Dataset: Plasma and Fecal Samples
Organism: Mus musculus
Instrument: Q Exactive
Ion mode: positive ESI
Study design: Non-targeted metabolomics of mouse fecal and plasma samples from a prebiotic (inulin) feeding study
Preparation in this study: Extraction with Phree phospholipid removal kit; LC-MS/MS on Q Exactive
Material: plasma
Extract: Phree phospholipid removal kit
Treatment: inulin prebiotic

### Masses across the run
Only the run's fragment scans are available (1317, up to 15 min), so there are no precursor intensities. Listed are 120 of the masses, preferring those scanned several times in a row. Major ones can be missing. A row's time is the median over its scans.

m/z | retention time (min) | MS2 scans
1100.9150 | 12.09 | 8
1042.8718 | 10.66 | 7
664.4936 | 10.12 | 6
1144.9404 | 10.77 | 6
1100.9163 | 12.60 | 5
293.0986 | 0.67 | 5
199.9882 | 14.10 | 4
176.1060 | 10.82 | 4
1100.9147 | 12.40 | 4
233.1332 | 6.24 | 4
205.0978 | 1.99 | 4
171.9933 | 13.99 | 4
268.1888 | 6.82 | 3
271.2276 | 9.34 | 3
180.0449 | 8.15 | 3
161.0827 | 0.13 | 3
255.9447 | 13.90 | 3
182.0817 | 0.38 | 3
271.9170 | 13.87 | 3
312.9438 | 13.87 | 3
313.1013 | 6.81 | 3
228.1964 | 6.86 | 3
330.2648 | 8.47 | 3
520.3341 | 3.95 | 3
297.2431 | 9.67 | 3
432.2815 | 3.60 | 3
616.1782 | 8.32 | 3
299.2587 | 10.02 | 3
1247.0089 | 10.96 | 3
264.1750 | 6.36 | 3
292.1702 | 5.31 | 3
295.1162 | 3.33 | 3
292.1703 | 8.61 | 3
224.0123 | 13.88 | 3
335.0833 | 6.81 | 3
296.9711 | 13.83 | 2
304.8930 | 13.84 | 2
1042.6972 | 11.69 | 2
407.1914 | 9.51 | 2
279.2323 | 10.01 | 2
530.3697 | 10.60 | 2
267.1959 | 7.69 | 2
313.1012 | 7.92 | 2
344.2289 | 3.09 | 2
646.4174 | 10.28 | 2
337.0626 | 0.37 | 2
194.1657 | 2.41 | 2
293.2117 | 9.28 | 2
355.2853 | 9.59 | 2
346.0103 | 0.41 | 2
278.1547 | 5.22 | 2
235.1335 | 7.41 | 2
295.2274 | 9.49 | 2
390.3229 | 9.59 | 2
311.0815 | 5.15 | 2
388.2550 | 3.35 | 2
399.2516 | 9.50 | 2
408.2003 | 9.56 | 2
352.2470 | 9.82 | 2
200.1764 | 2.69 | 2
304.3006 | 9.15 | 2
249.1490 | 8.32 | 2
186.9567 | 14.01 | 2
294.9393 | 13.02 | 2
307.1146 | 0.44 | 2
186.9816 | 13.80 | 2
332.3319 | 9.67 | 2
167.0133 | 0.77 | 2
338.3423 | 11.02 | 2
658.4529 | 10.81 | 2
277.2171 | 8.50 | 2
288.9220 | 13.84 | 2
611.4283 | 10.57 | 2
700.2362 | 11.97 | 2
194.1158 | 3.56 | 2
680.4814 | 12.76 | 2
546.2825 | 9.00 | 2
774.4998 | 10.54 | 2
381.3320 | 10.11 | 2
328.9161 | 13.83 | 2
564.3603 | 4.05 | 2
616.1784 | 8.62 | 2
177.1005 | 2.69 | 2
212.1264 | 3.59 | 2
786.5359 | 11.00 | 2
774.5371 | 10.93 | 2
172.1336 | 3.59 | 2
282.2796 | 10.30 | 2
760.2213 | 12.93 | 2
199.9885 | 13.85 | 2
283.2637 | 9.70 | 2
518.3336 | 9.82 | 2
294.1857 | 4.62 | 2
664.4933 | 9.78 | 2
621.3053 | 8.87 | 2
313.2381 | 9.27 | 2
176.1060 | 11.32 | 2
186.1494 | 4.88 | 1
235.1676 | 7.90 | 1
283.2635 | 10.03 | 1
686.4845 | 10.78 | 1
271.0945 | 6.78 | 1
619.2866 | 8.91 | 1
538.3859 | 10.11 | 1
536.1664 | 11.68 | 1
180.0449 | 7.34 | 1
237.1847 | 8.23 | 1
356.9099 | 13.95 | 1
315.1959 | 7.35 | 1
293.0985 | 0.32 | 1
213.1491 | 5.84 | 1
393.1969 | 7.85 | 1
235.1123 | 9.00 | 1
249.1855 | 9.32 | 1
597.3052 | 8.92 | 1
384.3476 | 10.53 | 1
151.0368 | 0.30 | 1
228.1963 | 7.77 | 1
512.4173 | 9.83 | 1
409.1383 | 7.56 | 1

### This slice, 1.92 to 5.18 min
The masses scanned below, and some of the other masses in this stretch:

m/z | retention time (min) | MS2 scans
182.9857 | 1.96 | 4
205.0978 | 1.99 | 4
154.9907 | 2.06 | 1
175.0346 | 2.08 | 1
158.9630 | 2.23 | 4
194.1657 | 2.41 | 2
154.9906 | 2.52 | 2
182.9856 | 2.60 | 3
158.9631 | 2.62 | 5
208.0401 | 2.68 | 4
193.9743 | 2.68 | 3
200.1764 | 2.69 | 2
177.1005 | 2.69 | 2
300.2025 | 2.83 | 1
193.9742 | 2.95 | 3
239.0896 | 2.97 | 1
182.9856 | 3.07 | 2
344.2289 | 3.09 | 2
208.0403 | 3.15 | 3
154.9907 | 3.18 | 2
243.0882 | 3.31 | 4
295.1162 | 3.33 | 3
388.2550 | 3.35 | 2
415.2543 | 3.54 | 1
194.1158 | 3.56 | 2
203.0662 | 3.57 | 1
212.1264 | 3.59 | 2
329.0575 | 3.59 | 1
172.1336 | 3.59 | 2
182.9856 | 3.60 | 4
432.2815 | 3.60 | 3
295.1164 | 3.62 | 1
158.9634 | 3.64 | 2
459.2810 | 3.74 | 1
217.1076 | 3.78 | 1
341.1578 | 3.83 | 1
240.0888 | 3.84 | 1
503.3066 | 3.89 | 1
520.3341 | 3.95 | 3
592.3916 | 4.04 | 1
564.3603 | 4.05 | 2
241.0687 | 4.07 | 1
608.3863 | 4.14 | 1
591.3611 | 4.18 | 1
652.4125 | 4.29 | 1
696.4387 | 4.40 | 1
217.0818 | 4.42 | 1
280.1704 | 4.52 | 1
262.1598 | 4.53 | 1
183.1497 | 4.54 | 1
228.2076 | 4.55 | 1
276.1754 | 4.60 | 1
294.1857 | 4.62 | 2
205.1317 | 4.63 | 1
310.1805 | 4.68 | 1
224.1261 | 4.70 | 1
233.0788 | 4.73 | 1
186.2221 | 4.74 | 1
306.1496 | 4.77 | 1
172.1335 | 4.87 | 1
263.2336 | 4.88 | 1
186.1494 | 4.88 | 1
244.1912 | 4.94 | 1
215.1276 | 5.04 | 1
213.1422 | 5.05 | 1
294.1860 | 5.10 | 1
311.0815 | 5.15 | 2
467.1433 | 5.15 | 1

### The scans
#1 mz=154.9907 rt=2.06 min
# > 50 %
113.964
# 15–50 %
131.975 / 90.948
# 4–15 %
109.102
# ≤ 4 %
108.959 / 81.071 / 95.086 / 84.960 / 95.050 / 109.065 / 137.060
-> Probably not a sample metabolite as such: iron adduct ion, FeC4H7N2O+. Estimated probability 0.92.

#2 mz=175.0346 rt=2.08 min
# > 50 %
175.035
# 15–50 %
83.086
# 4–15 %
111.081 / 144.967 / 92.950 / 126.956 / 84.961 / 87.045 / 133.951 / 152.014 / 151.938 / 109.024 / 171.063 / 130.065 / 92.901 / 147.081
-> Likely inorganic or metal-containing ion. Estimated probability 0.80.

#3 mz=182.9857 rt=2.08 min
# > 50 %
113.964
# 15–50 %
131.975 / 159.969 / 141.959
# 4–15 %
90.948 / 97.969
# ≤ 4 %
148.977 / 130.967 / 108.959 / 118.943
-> Likely inorganic or metal-containing ion. Estimated probability 0.80.

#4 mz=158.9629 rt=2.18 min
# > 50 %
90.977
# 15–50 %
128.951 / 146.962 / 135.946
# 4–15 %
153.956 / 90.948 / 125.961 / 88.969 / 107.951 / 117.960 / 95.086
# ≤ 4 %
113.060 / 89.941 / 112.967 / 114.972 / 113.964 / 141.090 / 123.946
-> Likely salt cluster ion. Estimated probability 0.80.

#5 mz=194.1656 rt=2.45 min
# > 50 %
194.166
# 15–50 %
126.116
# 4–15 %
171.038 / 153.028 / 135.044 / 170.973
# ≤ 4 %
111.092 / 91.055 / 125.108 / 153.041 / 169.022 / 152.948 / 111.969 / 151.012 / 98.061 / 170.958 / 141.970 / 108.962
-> Best ion formula, uncertain: C11H20N3+. This spectrum alone may not be enough to confirm it. Estimated probability 0.83.
Annotated peaks: 91.055 C7H7+ (loss of C4H13N3); 111.092 C6H11N2+ (loss of C5H9N); 125.108 C7H13N2+ (loss of C4H7N); 194.166 C11H20N3+ (precursor)

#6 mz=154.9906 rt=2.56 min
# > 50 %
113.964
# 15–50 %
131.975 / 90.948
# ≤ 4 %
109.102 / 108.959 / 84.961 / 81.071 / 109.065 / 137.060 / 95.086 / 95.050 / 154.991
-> Probably not a sample metabolite as such: iron adduct ion, FeC4H7N2O+. Estimated probability 0.92.

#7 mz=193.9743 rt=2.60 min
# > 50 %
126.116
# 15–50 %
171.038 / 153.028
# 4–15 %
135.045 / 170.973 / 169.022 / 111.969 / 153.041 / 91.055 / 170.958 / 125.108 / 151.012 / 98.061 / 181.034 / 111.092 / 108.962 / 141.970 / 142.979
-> Unassigned.

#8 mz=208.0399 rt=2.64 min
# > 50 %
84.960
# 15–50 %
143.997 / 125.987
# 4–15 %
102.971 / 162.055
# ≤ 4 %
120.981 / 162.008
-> Probably not a sample metabolite as such: calcium adduct ion, CaC7H10N3O2+. Estimated probability 0.80.

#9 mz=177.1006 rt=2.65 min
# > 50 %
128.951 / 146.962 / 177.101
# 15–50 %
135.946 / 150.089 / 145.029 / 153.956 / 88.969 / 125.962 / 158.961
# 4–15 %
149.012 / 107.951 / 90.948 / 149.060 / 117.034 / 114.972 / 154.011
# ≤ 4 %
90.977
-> Best ion formula, uncertain: C8H14N2NaO+. This ion alone may not settle the call. Much of the strong signal is not assigned to this ion.

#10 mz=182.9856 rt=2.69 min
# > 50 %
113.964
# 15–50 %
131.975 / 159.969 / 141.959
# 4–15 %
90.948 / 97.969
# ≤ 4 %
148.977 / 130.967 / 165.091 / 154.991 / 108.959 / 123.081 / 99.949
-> Likely inorganic or metal-containing ion. Estimated probability 0.80.

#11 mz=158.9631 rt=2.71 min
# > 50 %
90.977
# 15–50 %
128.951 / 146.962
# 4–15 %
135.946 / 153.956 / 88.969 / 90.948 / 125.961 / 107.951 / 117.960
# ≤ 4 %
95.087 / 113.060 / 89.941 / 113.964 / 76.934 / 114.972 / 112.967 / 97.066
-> Likely salt cluster ion. Estimated probability 0.80.

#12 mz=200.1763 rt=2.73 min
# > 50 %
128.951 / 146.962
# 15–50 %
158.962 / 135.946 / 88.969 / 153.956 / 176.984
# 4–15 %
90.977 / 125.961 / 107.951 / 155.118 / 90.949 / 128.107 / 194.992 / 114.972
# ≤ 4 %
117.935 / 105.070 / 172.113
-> Low-mass fragments fit 155.118 C8H15N2O+, 128.107 C7H14NO+.

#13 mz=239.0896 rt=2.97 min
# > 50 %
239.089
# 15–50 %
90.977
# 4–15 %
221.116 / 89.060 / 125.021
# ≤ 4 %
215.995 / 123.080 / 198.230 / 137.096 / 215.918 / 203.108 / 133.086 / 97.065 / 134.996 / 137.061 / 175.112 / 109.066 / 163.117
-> Best ion formula, uncertain: C10H16NaO5+. This scan alone may not settle the call.

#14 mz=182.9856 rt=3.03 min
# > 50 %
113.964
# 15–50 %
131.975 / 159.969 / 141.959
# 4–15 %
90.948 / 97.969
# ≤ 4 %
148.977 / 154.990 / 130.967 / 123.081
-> Likely inorganic or metal-containing ion. Estimated probability 0.80.

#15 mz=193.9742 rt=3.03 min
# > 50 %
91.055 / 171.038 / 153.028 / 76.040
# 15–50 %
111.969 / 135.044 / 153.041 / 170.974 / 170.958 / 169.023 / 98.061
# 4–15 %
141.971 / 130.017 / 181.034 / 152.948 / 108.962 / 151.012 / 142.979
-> No annotation.

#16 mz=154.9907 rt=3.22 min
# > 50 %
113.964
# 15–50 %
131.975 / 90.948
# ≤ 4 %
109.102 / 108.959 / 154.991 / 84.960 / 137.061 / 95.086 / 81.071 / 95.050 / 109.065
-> Probably not a sample metabolite as such: iron adduct ion, FeC4H7N2O+. Estimated probability 0.92.

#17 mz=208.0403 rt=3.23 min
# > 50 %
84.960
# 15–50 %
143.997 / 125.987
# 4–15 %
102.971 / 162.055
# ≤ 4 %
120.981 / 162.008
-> Probably not a sample metabolite as such: calcium adduct ion, CaC7H10N3O2+. Estimated probability 0.80.

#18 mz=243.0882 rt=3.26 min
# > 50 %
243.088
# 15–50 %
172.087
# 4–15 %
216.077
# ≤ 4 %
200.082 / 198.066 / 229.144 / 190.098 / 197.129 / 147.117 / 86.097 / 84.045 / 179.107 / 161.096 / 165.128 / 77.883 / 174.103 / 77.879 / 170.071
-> [M+H]+ of C12H10N4O2, probably lumichrome, Cc1cc2nc3[nH]c(=O)[nH]c(=O)c3nc2cc1C. Estimated probability 0.75. Class: Pteridines and derivatives.
Annotated peaks: 84.045 C4H6NO+ (loss of C8H5N3O); 170.071 C10H8N3+ (loss of C2H3NO2); 172.087 C10H10N3+ (loss of C2HNO2); 198.066 C11H8N3O+ (loss of CH3NO); 200.082 C11H10N3O+ (loss of HNCO); 216.077 C11H10N3O2+ (loss of HCN); 243.088 C12H11N4O2+ (precursor)
Structure candidates for C12H10N4O2 [M+H]+, most likely first: lumichrome, Cc1cc2nc3[nH]c(=O)[nH]c(=O)c3nc2cc1C 0.75; not listed 0.25

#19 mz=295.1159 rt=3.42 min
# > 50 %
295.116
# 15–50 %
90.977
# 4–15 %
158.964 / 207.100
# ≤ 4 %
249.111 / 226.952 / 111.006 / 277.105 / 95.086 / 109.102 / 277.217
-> Best ion formula, uncertain: C13H20NaO6+. This spectrum alone may not be enough to confirm it.

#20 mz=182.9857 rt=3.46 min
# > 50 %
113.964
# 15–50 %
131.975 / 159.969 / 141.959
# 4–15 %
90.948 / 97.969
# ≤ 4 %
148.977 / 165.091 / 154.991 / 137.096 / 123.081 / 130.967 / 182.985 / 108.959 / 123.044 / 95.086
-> Likely inorganic or metal-containing ion. Estimated probability 0.80.

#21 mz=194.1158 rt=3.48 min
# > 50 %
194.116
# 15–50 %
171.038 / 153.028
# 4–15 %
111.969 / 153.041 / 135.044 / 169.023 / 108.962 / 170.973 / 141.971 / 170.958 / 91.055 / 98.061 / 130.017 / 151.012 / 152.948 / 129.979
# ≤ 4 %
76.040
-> Ion formula C9H17NNaO2+; adduct and structure open. This ion alone may not settle the call.

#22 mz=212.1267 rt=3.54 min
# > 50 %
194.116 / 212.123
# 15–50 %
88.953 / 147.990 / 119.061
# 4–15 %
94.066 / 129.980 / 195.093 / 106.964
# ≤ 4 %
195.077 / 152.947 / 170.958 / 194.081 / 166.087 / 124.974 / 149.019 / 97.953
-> Precursor loses H2O to 194.116.

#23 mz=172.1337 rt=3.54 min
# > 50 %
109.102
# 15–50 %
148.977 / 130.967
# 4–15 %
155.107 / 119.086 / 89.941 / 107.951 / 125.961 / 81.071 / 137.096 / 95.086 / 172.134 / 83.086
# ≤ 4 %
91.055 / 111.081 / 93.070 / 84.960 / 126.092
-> C9H18NO2+; most likely C9H14O2 as [M+NH4]+. No structure assigned. Estimated probability 0.86.
Annotated peaks: 81.071 C6H9+ (loss of C3H9NO2); 83.086 C6H11+ (loss of C3H7NO2); 95.086 C7H11+ (loss of C2H7NO2); 109.102 C8H13+ (loss of CH5NO2); 119.086 C9H11+ (loss of 2 H2O + NH3); 137.096 C9H13O+ (loss of H2O + NH3); 155.107 C9H15O2+ (loss of NH3); 172.134 C9H18NO2+ (precursor)

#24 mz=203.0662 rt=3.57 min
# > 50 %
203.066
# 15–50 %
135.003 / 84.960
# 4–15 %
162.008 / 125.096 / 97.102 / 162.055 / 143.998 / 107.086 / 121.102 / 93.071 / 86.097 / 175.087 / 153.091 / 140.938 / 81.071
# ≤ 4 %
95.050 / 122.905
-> Precursor loses C5H8 to 135.003.

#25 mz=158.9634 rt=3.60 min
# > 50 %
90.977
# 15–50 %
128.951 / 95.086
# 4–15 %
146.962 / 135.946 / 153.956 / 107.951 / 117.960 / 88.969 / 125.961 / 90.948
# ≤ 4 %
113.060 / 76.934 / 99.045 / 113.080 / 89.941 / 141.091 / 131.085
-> Likely salt cluster ion. Estimated probability 0.80.

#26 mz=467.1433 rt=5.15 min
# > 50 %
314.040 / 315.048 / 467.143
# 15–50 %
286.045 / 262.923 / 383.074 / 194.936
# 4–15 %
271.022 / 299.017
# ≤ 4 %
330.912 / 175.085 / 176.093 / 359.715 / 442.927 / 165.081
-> Ranked ion formulas (unconfirmed): C22H24N2NaO8+ 0.48; C22H22F3N2O6+ 0.12.

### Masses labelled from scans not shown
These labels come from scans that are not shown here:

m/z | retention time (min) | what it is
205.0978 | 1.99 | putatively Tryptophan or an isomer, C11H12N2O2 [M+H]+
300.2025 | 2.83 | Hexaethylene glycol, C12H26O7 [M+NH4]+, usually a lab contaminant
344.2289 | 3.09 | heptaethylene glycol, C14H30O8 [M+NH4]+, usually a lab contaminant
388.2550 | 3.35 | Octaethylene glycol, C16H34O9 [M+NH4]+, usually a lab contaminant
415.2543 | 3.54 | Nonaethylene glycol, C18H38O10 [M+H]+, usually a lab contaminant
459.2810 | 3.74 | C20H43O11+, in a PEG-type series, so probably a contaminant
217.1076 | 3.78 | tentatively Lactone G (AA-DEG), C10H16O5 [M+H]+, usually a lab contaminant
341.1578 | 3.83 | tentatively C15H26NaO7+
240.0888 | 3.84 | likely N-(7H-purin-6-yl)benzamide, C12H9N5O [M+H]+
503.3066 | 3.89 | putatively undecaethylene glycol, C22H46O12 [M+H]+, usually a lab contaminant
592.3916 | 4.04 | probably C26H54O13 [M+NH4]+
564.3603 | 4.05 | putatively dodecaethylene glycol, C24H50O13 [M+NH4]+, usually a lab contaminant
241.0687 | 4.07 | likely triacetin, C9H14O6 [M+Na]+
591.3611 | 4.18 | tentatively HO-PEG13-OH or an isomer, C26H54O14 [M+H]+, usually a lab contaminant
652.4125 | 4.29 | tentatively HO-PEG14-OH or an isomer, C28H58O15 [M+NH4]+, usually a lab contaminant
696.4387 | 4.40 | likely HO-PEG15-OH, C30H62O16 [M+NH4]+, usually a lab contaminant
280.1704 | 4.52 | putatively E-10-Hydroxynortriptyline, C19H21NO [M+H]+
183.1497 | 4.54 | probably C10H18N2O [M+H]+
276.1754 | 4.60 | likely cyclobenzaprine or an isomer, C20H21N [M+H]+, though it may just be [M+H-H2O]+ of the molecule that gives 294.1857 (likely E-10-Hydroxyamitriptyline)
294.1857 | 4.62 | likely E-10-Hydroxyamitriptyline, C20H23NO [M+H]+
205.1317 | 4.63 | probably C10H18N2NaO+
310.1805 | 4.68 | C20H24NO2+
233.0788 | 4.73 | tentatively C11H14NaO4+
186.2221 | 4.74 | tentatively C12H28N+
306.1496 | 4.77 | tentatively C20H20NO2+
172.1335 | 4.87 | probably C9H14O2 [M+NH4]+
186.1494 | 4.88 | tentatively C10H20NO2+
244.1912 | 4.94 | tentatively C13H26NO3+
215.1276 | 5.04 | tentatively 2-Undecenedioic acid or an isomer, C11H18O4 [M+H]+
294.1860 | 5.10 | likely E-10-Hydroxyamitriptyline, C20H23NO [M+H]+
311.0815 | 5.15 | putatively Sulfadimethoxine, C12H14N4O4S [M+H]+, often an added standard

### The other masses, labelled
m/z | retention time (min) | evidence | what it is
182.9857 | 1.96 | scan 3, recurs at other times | probably an inorganic or metal-containing ion (perhaps background, or a peak's tail)
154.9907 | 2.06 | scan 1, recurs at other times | probably an iron adduct ion (perhaps background, or a peak's tail)
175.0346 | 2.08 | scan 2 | probably an inorganic or metal-containing ion
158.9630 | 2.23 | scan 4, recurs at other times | probably a salt cluster ion (perhaps background, or a peak's tail)
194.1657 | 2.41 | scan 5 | tentatively C11H20N3+
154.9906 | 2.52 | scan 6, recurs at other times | probably an iron adduct ion (perhaps background, or a peak's tail)
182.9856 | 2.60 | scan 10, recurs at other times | probably an inorganic or metal-containing ion (perhaps background, or a peak's tail)
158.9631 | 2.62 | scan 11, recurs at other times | probably a salt cluster ion (perhaps background, or a peak's tail)
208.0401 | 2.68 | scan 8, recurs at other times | probably a calcium adduct ion (perhaps background, or a peak's tail)
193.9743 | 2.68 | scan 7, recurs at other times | unknown (perhaps background, or a peak's tail)
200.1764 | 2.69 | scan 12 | unknown
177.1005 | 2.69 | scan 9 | tentatively C8H14N2NaO+ (the spectrum may be mixed)
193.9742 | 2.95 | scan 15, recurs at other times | unknown (perhaps background, or a peak's tail)
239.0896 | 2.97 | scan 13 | tentatively C10H16NaO5+
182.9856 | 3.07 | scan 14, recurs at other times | probably an inorganic or metal-containing ion (perhaps background, or a peak's tail)
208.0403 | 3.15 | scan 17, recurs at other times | probably a calcium adduct ion (perhaps background, or a peak's tail)
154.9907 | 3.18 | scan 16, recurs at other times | probably an iron adduct ion (perhaps background, or a peak's tail)
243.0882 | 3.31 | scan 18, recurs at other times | likely lumichrome, C12H10N4O2 [M+H]+ (perhaps background, or a peak's tail)
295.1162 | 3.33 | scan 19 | tentatively C13H20NaO6+
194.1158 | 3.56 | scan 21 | probably C9H17NNaO2+
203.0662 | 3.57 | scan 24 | unknown
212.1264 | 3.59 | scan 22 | unknown
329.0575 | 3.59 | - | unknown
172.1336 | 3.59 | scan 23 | probably C9H14O2 [M+NH4]+
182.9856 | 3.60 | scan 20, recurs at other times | probably an inorganic or metal-containing ion (perhaps background, or a peak's tail)
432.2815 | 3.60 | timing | probably [M+NH4]+ of the molecule that gives 415.2543 (Nonaethylene glycol), usually a lab contaminant
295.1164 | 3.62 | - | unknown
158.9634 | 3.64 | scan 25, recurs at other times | probably a salt cluster ion (perhaps background, or a peak's tail)
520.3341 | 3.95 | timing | probably [M+NH4]+ of the molecule that gives 503.3066 (putatively undecaethylene glycol), usually a lab contaminant
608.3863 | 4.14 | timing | probably [M+NH4]+ of the molecule that gives 591.3611 (tentatively HO-PEG13-OH or an isomer), usually a lab contaminant
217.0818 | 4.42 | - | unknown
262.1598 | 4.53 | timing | probably [M+H-H2O]+ of the molecule that gives 280.1704 (putatively E-10-Hydroxynortriptyline)
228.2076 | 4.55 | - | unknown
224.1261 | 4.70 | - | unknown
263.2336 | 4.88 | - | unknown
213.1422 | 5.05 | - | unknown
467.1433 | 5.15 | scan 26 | unknown

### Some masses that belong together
- At 3.54 min, 2 masses probably come from one molecule, Nonaethylene glycol (C18H38O10), usually a lab contaminant: 415.2543 [M+H]+ and 432.2815 [M+NH4]+.
- At 3.89 min, 2 masses probably come from one molecule, putatively undecaethylene glycol (C22H46O12), usually a lab contaminant: 503.3066 [M+H]+ and 520.3341 [M+NH4]+.
- At 4.18 min, 2 masses probably come from one molecule, tentatively HO-PEG13-OH or an isomer (C26H54O14), usually a lab contaminant: 591.3611 [M+H]+ and 608.3863 [M+NH4]+.
- At 4.52 min, 2 masses probably come from one molecule, putatively E-10-Hydroxynortriptyline (C19H21NO): 280.1704 [M+H]+ and 262.1598 [M+H-H2O]+.